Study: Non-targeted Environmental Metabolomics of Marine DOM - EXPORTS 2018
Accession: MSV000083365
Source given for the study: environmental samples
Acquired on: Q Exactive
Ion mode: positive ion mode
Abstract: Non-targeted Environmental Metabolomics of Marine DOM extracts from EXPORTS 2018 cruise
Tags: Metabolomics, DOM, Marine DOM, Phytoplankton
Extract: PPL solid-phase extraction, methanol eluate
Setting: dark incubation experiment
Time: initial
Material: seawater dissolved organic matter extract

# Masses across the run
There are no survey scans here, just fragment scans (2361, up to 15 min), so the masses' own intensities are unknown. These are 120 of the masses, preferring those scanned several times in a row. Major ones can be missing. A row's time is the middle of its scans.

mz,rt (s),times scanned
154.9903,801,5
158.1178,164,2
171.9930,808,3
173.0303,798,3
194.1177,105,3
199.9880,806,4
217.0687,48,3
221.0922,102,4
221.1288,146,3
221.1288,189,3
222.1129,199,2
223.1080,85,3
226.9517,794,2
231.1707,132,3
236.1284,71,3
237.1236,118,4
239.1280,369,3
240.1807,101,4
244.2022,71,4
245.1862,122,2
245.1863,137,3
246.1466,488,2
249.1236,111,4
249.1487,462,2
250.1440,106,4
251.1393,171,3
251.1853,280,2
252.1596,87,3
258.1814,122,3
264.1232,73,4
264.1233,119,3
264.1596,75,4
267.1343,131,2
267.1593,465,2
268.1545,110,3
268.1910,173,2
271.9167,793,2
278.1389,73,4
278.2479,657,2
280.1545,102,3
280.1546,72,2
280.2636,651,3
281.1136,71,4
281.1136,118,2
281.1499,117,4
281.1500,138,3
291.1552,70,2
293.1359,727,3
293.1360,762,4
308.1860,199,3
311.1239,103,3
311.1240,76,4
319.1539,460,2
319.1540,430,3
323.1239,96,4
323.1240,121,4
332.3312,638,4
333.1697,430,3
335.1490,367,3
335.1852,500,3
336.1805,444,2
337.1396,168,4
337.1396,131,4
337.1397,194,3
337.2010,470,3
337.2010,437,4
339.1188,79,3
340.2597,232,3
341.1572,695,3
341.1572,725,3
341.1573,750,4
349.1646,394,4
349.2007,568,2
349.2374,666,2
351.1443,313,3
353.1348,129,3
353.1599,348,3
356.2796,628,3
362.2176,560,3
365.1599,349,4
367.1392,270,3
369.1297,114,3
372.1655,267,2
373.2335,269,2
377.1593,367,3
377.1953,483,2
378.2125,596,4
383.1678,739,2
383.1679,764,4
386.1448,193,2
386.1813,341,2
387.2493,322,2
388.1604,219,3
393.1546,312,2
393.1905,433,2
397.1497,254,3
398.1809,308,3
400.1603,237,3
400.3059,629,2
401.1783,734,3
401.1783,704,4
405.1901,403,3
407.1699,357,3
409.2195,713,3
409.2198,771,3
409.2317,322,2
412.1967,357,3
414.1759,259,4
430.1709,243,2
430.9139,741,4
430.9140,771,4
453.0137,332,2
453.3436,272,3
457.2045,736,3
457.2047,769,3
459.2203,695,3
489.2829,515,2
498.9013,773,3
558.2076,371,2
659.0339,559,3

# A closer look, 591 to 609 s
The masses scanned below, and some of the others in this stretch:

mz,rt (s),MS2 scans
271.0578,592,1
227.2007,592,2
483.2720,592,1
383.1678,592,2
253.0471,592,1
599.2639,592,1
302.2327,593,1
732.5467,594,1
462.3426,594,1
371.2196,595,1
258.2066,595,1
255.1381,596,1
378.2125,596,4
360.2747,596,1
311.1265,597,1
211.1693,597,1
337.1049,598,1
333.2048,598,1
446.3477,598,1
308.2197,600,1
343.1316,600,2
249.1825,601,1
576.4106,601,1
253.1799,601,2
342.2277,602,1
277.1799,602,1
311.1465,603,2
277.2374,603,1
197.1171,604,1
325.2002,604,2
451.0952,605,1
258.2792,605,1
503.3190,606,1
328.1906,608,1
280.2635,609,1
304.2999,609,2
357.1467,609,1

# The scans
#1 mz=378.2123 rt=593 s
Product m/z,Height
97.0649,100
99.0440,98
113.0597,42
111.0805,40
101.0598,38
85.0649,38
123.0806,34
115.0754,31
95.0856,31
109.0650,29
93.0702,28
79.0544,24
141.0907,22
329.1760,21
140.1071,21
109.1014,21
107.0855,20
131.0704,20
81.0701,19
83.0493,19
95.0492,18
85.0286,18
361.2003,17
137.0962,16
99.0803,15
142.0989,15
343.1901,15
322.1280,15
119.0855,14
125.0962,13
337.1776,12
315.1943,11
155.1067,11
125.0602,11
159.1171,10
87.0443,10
The ion is C17H32NO8+. (p = 0.95).
Fragment ions:
79.0544: C6H7+
81.0701: C6H9+
83.0493: C5H7O+
85.0286: C4H5O2+
85.0649: C5H9O+
87.0443: C4H7O2+
93.0702: C7H9+
95.0492: C6H7O+
95.0856: C7H11+
97.0649: C6H9O+
99.0440: C5H7O2+
99.0803: C6H11O+
101.0598: C5H9O2+
107.0855: C8H11+
109.0650: C7H9O+
109.1014: C8H13+
111.0805: C7H11O+
113.0597: C6H9O2+
115.0754: C6H11O2+
119.0855: C9H11+
125.0602: C7H9O2+
125.0962: C8H13O+
131.0704: C6H11O3+
137.0962: C9H13O+
141.0907: C8H13O2+
155.1067: C9H15O2+
159.1171: C12H15+

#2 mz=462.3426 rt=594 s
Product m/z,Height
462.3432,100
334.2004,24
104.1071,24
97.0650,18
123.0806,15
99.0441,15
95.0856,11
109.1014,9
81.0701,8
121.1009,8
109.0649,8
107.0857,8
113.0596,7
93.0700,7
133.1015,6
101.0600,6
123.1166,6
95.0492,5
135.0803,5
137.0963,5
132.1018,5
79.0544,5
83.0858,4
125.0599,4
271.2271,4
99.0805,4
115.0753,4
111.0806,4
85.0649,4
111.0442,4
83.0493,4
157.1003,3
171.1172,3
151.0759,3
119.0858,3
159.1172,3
The ion is C24H48NO7+. (p = 0.91).
Fragment ions:
79.0544: C6H7+
81.0701: C6H9+
83.0493: C5H7O+
83.0858: C6H11+
85.0649: C5H9O+
93.0700: C7H9+
95.0492: C6H7O+
95.0856: C7H11+
97.0650: C6H9O+
99.0441: C5H7O2+
99.0805: C6H11O+
101.0600: C5H9O2+
104.1071: C5H14NO+
107.0857: C8H11+
109.0649: C7H9O+
109.1014: C8H13+
111.0442: C6H7O2+
111.0806: C7H11O+
113.0596: C6H9O2+
115.0753: C6H11O2+
119.0858: C9H11+
121.1009: C9H13+
123.1166: C9H15+
125.0599: C7H9O2+
132.1018: C6H14NO2+
133.1015: C10H13+
135.0803: C9H11O+
137.0963: C9H13O+
151.0759: C9H11O2+
159.1172: C12H15+
171.1172: C13H15+
271.2271: C16H31O3+ (C8H17NO4 lost)
462.3432: C24H48NO7+ precursor

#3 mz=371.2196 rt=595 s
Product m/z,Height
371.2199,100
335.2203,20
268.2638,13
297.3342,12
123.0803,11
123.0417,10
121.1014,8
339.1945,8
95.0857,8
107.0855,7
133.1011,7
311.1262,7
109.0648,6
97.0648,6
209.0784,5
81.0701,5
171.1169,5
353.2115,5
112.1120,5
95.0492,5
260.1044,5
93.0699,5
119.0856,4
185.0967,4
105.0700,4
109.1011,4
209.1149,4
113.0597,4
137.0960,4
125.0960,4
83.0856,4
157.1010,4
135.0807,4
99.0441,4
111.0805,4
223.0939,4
Best ion formula, uncertain: C21H32NaO4+. (p = 0.54).
Fragment ions:
81.0701: C6H9+
83.0856: C6H11+
93.0699: C7H9+
95.0492: C6H7O+
95.0857: C7H11+
97.0648: C6H9O+
99.0441: C5H7O2+
105.0700: C8H9+
107.0855: C8H11+
109.0648: C7H9O+
109.1011: C8H13+
111.0805: C7H11O+
113.0597: C6H9O2+
119.0856: C9H11+
121.1014: C9H13+
123.0417: C5H8NaO2+
125.0960: C8H13O+
133.1011: C10H13+
135.0807: C9H11O+
137.0960: C9H13O+
157.1010: C12H13+
171.1169: C13H15+
185.0967: C13H13O+
209.0784: C9H14NaO4+ (C12H18 lost)
209.1149: C10H18NaO3+ (C11H14O lost)
223.0939: C10H16NaO4+ (C11H16 lost)
371.2199: C21H32NaO4+ precursor

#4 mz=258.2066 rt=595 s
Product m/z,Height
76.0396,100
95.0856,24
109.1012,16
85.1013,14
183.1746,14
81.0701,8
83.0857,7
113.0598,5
Level 3: C14H27NO3 | [M+H]+ | N-Lauroylglycine or isomer | CCCCCCCCCCCC(=O)NCC(=O)O Chain isomers are possible. Compound class: Organic acids and derivatives / Carboxylic acids and derivatives.
Fragment ions:
76.0396: C2H6NO2+ (C12H22O lost)
81.0701: C6H9+ (C8H19NO3 lost)
83.0857: C6H11+ (C8H17NO3 lost)
85.1013: C6H13+ (C8H15NO3 lost)
95.0856: C7H11+ (C7H17NO3 lost)
109.1012: C8H13+ (C6H15NO3 lost)
183.1746: C12H23O+ (C2H5NO2 lost)

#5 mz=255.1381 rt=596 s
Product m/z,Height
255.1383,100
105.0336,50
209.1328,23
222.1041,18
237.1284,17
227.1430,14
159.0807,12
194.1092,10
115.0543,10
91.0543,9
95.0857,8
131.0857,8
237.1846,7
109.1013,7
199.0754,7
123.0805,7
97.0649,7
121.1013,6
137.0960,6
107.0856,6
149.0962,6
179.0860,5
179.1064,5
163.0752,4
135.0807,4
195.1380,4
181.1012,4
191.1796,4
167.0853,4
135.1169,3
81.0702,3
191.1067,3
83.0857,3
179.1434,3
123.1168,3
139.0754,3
The ion is C17H19O2+. (p = 1.00).
Fragment ions:
81.0702: C6H9+ (C11H10O2 lost)
83.0857: C6H11+ (C11H8O2 lost)
91.0543: C7H7+ (C10H12O2 lost)
95.0857: C7H11+ (C10H8O2 lost)
97.0649: C6H9O+ (C11H10O lost)
105.0336: C7H5O+ (C10H14O lost)
107.0856: C8H11+ (C9H8O2 lost)
109.1013: C8H13+ (C9H6O2 lost)
115.0543: C9H7+ (C8H12O2 lost)
121.1013: C9H13+ (C8H6O2 lost)
123.1168: C9H15+ (C8H4O2 lost)
131.0857: C10H11+ (C7H8O2 lost)
135.0807: C9H11O+ (C8H8O lost)
135.1169: C10H15+ (C7H4O2 lost)
137.0960: C9H13O+ (C8H6O lost)
139.0754: C8H11O2+ (C9H8 lost)
149.0962: C10H13O+ (C7H6O lost)
159.0807: C11H11O+ (C6H8O lost)
163.0752: C10H11O2+ (C7H8 lost)
167.0853: C13H11+ (C4H8O2 lost)
179.0860: C14H11+ (C3H8O2 lost)
179.1064: C11H15O2+ (C6H4 lost)
181.1012: C14H13+ (C3H6O2 lost)
191.1067: C12H15O2+ (C5H4 lost)
194.1092: C15H14+•
199.0754: C13H11O2+ (C4H8 lost)
209.1328: C16H17+ (CH2O2 lost)
222.1041: C16H14O+•
227.1430: C16H19O+ (CO lost)
237.1284: C17H17O+ (H2O lost)
255.1383: C17H19O2+ precursor

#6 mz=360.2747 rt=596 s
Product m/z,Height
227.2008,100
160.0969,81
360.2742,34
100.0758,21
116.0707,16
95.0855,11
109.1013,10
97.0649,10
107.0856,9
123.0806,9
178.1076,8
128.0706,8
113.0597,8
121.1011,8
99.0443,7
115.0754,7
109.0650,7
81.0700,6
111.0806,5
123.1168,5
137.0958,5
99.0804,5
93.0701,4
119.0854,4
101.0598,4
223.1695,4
The ion is C19H38NO5+. (p = 0.98).
Fragment ions:
81.0700: C6H9+
93.0701: C7H9+
95.0855: C7H11+
97.0649: C6H9O+
99.0443: C5H7O2+
99.0804: C6H11O+
100.0758: C5H10NO+
101.0598: C5H9O2+
107.0856: C8H11+
109.0650: C7H9O+
109.1013: C8H13+
111.0806: C7H11O+
113.0597: C6H9O2+
115.0754: C6H11O2+
116.0707: C5H10NO2+
119.0854: C9H11+
121.1011: C9H13+
123.1168: C9H15+
128.0706: C6H10NO2+
137.0958: C9H13O+
160.0969: C7H14NO3+
178.1076: C7H16NO4+ (C12H22O lost)
227.2008: C14H27O2+ (C5H11NO3 lost)
360.2742: C19H38NO5+ precursor

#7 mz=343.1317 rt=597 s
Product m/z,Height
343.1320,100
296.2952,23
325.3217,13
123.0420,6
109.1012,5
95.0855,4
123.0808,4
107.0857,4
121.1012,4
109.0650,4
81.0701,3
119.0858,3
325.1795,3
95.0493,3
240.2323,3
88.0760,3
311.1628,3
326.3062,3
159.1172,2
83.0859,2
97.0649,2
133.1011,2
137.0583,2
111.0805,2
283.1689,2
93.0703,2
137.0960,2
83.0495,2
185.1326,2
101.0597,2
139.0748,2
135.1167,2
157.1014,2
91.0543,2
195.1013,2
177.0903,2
Small ions: 159.1172 C12H15+, 157.1014 C12H13+, 137.0960 C9H13O+, 135.1167 C10H15+, 133.1011 C10H13+, 121.1012 C9H13+, 119.0858 C9H11+, 111.0805 C7H11O+, 109.1012 C8H13+, 109.0650 C7H9O+, 107.0857 C8H11+, 101.0597 C5H9O2+, 97.0649 C6H9O+, 95.0855 C7H11+, 95.0493 C6H7O+, 93.0703 C7H9+, 91.0543 C7H7+, 88.0760 C4H10NO+, 83.0859 C6H11+, 83.0495 C5H7O+, 81.0701 C6H9+.

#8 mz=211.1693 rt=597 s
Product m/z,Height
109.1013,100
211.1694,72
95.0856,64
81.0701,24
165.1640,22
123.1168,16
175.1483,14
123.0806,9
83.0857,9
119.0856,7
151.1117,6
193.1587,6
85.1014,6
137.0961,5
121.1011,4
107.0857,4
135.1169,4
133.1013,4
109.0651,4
The ion is C13H23O2+. (p = 1.00).
Fragment ions:
81.0701: C6H9+ (C7H14O2 lost)
83.0857: C6H11+ (C7H12O2 lost)
85.1014: C6H13+ (C7H10O2 lost)
95.0856: C7H11+ (C6H12O2 lost)
107.0857: C8H11+ (C5H12O2 lost)
109.0651: C7H9O+ (C6H14O lost)
109.1013: C8H13+ (C5H10O2 lost)
121.1011: C9H13+ (C4H10O2 lost)
123.1168: C9H15+ (C4H8O2 lost)
133.1013: C10H13+
135.1169: C10H15+ (C3H8O2 lost)
137.0961: C9H13O+ (C4H10O lost)
151.1117: C10H15O+ (C3H8O lost)
165.1640: C12H21+ (CH2O2 lost)
175.1483: C13H19+ (2 H2O lost)
193.1587: C13H21O+ (H2O lost)
211.1694: C13H23O2+ precursor

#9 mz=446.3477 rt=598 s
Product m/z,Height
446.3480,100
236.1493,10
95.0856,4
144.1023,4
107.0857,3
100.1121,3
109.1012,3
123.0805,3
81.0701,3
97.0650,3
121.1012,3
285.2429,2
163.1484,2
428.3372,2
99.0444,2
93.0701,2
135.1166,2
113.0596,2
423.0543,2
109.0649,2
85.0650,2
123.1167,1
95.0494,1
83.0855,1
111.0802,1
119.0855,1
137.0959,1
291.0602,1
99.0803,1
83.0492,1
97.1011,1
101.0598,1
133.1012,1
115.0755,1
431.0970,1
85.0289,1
[M+H]+ of LDGTS 14:0, C24H47NO6 (rule-based lipid annotation).
Fragment ions:
81.0701: C6H9+
83.0492: C5H7O+
83.0855: C6H11+
85.0289: C4H5O2+
85.0650: C5H9O+
93.0701: C7H9+
95.0494: C6H7O+
95.0856: C7H11+
97.0650: C6H9O+
97.1011: C7H13+
99.0444: C5H7O2+
99.0803: C6H11O+
100.1121: C6H14N+
101.0598: C5H9O2+
107.0857: C8H11+
109.0649: C7H9O+
109.1012: C8H13+
111.0802: C7H11O+
113.0596: C6H9O2+
115.0755: C6H11O2+
119.0855: C9H11+
121.1012: C9H13+
123.1167: C9H15+
133.1012: C10H13+
135.1166: C10H15+
137.0959: C9H13O+
144.1023: C7H14NO2+
163.1484: C12H19+
236.1493: C10H22NO5+
285.2429: C17H33O3+ (C7H15NO3 lost)
428.3372: C24H46NO5+ (H2O lost)
446.3480: C24H48NO6+ precursor

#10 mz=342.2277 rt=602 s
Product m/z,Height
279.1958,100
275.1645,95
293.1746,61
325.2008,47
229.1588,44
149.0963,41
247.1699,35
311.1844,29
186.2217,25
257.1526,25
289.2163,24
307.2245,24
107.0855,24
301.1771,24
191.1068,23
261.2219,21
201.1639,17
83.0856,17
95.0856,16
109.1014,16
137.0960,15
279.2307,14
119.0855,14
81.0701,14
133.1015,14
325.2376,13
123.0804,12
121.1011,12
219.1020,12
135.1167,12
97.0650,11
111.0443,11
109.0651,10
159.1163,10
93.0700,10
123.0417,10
The ion is C18H32NO5+. (p = 1.00).
Fragment ions:
81.0701: C6H9+
83.0856: C6H11+
93.0700: C7H9+
95.0856: C7H11+
97.0650: C6H9O+
107.0855: C8H11+
109.0651: C7H9O+
109.1014: C8H13+
111.0443: C6H7O2+
119.0855: C9H11+
121.1011: C9H13+
133.1015: C10H13+
135.1167: C10H15+
137.0960: C9H13O+
149.0963: C10H13O+ (C8H19NO4 lost)
159.1163: C12H15+
186.2217: C12H28N+ (C6H4O5 lost)
201.1639: C15H21+
229.1588: C16H21O+
247.1699: C16H23O2+
275.1645: C17H23O3+
279.1958: C17H27O3+ (CH5NO2 lost)
293.1746: C17H25O4+
325.2008: C18H29O5+ (NH3 lost)

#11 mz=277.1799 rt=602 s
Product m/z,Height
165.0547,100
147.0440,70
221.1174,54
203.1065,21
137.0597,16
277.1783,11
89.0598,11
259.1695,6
The ion is C17H25O3+. (p = 1.00).
Fragment ions:
137.0597: C8H9O2+ (C9H16O lost)
147.0440: C9H7O2+ (C8H18O lost)
165.0547: C9H9O3+ (C8H16 lost)
203.1065: C13H15O2+ (C4H10O lost)
221.1174: C13H17O3+ (C4H8 lost)
259.1695: C17H23O2+ (H2O lost)
277.1783: C17H25O3+ precursor

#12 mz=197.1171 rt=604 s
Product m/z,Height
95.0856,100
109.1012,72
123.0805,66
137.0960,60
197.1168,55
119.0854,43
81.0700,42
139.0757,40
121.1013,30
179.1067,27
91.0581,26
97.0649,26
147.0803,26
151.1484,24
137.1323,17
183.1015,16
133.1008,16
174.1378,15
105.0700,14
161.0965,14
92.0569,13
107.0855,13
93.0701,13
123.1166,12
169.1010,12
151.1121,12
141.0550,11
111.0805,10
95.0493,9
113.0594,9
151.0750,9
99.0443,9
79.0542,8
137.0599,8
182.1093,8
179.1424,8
The ion is C11H17O3+. (p = 0.99).
Fragment ions:
79.0542: C6H7+ (C5H10O3 lost)
81.0700: C6H9+ (C5H8O3 lost)
93.0701: C7H9+ (C4H8O3 lost)
95.0493: C6H7O+ (C5H10O2 lost)
95.0856: C7H11+ (C4H6O3 lost)
97.0649: C6H9O+ (C5H8O2 lost)
99.0443: C5H7O2+ (C6H10O lost)
105.0700: C8H9+ (C3H8O3 lost)
107.0855: C8H11+ (C3H6O3 lost)
109.1012: C8H13+ (C3H4O3 lost)
111.0805: C7H11O+ (C4H6O2 lost)
113.0594: C6H9O2+ (C5H8O lost)
119.0854: C9H11+ (C2H6O3 lost)
121.1013: C9H13+ (C2H4O3 lost)
123.1166: C9H15+ (C2H2O3 lost)
133.1008: C10H13+ (CH2O2 + H2O lost)
137.0599: C8H9O2+ (C3H8O lost)
137.0960: C9H13O+ (C2H4O2 lost)
139.0757: C8H11O2+ (C3H6O lost)
141.0550: C7H9O3+ (C4H8 lost)
147.0803: C10H11O+
151.0750: C9H11O2+ (C2H6O lost)
151.1121: C10H15O+ (CH2O2 lost)
161.0965: C11H13O+ (2 H2O lost)
179.1067: C11H15O2+ (H2O lost)
183.1015: C10H15O3+ (CH2 lost)
197.1168: C11H17O3+ precursor

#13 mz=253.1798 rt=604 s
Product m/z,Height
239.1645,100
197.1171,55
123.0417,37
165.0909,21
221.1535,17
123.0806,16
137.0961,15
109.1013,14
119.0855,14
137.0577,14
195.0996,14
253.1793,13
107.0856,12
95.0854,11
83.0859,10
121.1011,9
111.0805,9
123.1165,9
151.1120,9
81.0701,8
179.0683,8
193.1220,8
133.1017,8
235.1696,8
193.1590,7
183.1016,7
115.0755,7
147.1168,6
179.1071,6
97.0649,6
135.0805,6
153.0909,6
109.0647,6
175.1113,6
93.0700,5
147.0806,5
C15H25O3+; most likely C15H24O3 as [M+H]+. No structure assigned. (p = 0.95).
Fragment ions:
81.0701: C6H9+ (C9H16O3 lost)
83.0859: C6H11+ (C9H14O3 lost)
93.0700: C7H9+ (C8H16O3 lost)
95.0854: C7H11+ (C8H14O3 lost)
97.0649: C6H9O+ (C9H16O2 lost)
107.0856: C8H11+ (C7H14O3 lost)
109.0647: C7H9O+ (C8H16O2 lost)
109.1013: C8H13+ (C7H12O3 lost)
111.0805: C7H11O+ (C8H14O2 lost)
115.0755: C6H11O2+ (C9H14O lost)
119.0855: C9H11+ (C6H14O3 lost)
121.1011: C9H13+ (C6H12O3 lost)
123.1165: C9H15+ (C6H10O3 lost)
133.1017: C10H13+ (C5H12O3 lost)
135.0805: C9H11O+ (C6H14O2 lost)
137.0961: C9H13O+ (C6H12O2 lost)
147.1168: C11H15+ (C4H10O3 lost)
151.1120: C10H15O+ (C5H10O2 lost)
153.0909: C9H13O2+ (C6H12O lost)
165.0909: C10H13O2+ (C5H12O lost)
175.1113: C12H15O+
179.1071: C11H15O2+ (C4H10O lost)
183.1016: C10H15O3+ (C5H10 lost)
193.1220: C12H17O2+ (C3H8O lost)
193.1590: C13H21O+ (C2H4O2 lost)
197.1171: C11H17O3+ (C4H8 lost)
221.1535: C14H21O2+ (CH4O lost)
235.1696: C15H23O2+ (H2O lost)
239.1645: C14H23O3+ (CH2 lost)
253.1793: C15H25O3+ precursor

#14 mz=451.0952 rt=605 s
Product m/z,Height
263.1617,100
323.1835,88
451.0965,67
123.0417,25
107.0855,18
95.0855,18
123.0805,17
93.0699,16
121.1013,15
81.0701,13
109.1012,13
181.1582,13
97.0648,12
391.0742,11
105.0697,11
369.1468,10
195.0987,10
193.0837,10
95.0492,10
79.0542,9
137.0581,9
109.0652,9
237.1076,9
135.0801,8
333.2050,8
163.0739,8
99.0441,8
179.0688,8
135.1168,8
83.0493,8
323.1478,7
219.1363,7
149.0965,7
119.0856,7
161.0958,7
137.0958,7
Neutral losses: C2H4O2 to 391.0742. Small ions: 161.0958 C11H13O+, 149.0965 C10H13O+, 137.0958 C9H13O+, 135.1168 C10H15+, 135.0801 C9H11O+, 121.1013 C9H13+, 119.0856 C9H11+, 109.1012 C8H13+, 109.0652 C7H9O+, 107.0855 C8H11+, 105.0697 C8H9+, 99.0441 C5H7O2+, 97.0648 C6H9O+, 95.0855 C7H11+, 95.0492 C6H7O+, 93.0699 C7H9+, 83.0493 C5H7O+, 81.0701 C6H9+, 79.0542 C6H7+.

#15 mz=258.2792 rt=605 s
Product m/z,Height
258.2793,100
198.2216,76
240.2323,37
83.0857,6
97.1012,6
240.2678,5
C16H36NO+; most likely C16H35NO as [M+H]+. No structure assigned. (p = 0.93).
Fragment ions:
83.0857: C6H11+
97.1012: C7H13+
198.2216: C13H28N+ (C3H8O lost)
240.2678: C16H34N+ (H2O lost)
258.2793: C16H36NO+ precursor

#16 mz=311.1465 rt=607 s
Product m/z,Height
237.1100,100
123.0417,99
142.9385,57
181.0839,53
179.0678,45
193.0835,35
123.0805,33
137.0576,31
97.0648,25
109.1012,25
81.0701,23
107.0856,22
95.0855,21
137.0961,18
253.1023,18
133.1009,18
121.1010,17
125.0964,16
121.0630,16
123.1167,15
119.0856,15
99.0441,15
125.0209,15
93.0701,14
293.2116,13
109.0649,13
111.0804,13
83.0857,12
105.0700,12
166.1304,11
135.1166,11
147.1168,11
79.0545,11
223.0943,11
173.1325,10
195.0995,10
Small ions: 173.1325 C13H17+, 147.1168 C11H15+, 137.0961 C9H13O+, 135.1166 C10H15+, 133.1009 C10H13+, 125.0964 C8H13O+, 123.1167 C9H15+, 121.1010 C9H13+, 119.0856 C9H11+, 111.0804 C7H11O+, 109.1012 C8H13+, 109.0649 C7H9O+, 107.0856 C8H11+, 105.0700 C8H9+, 99.0441 C5H7O2+, 97.0648 C6H9O+, 95.0855 C7H11+, 93.0701 C7H9+, 83.0857 C6H11+, 81.0701 C6H9+, 79.0545 C6H7+.

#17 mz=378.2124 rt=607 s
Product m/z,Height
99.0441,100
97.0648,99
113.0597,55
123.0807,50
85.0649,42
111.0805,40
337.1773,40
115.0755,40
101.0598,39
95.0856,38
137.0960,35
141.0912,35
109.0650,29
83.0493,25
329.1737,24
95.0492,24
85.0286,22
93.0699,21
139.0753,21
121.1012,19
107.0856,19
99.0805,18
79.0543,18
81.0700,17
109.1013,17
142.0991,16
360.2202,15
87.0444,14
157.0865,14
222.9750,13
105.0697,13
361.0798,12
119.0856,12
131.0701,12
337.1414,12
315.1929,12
Best ion formula, uncertain: C17H32NO8+. (p = 0.59).
Fragment ions:
79.0543: C6H7+
81.0700: C6H9+
83.0493: C5H7O+
85.0286: C4H5O2+
85.0649: C5H9O+
87.0444: C4H7O2+
93.0699: C7H9+
95.0492: C6H7O+
95.0856: C7H11+
97.0648: C6H9O+
99.0441: C5H7O2+
99.0805: C6H11O+
101.0598: C5H9O2+
105.0697: C8H9+
107.0856: C8H11+
109.0650: C7H9O+
109.1013: C8H13+
111.0805: C7H11O+
113.0597: C6H9O2+
115.0755: C6H11O2+
119.0856: C9H11+
121.1012: C9H13+
131.0701: C6H11O3+
137.0960: C9H13O+
139.0753: C8H11O2+
141.0912: C8H13O2+
157.0865: C8H13O3+

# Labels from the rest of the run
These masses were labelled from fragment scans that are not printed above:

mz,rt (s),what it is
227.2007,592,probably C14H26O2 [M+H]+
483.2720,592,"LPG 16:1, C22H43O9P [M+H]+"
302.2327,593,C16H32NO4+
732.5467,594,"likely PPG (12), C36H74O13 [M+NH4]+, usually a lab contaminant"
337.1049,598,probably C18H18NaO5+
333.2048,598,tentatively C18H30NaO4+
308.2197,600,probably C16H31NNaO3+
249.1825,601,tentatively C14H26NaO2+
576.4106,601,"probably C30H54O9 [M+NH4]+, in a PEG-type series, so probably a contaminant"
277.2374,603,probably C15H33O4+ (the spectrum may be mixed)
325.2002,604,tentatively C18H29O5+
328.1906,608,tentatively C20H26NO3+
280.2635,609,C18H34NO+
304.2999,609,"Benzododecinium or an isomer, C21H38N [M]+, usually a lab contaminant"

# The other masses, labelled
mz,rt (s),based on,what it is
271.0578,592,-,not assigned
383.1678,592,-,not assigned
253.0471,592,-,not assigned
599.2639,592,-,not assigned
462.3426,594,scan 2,C24H48NO7+
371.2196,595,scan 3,tentatively C21H32NaO4+
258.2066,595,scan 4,"tentatively N-Lauroylglycine or an isomer, C14H27NO3 [M+H]+"
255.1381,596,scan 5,C17H19O2+
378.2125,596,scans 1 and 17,C17H32NO8+
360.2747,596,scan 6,C19H38NO5+
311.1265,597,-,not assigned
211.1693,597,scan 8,C13H23O2+
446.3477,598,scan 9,"LDGTS 14:0, C24H47NO6 [M+H]+"
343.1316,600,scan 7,not assigned
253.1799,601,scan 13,probably C15H24O3 [M+H]+
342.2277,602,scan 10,C18H32NO5+
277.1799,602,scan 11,C17H25O3+
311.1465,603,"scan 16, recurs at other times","not assigned (perhaps background, or a peak's tail)"
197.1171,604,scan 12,C11H17O3+
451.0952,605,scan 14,not assigned
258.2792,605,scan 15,probably C16H35NO [M+H]+
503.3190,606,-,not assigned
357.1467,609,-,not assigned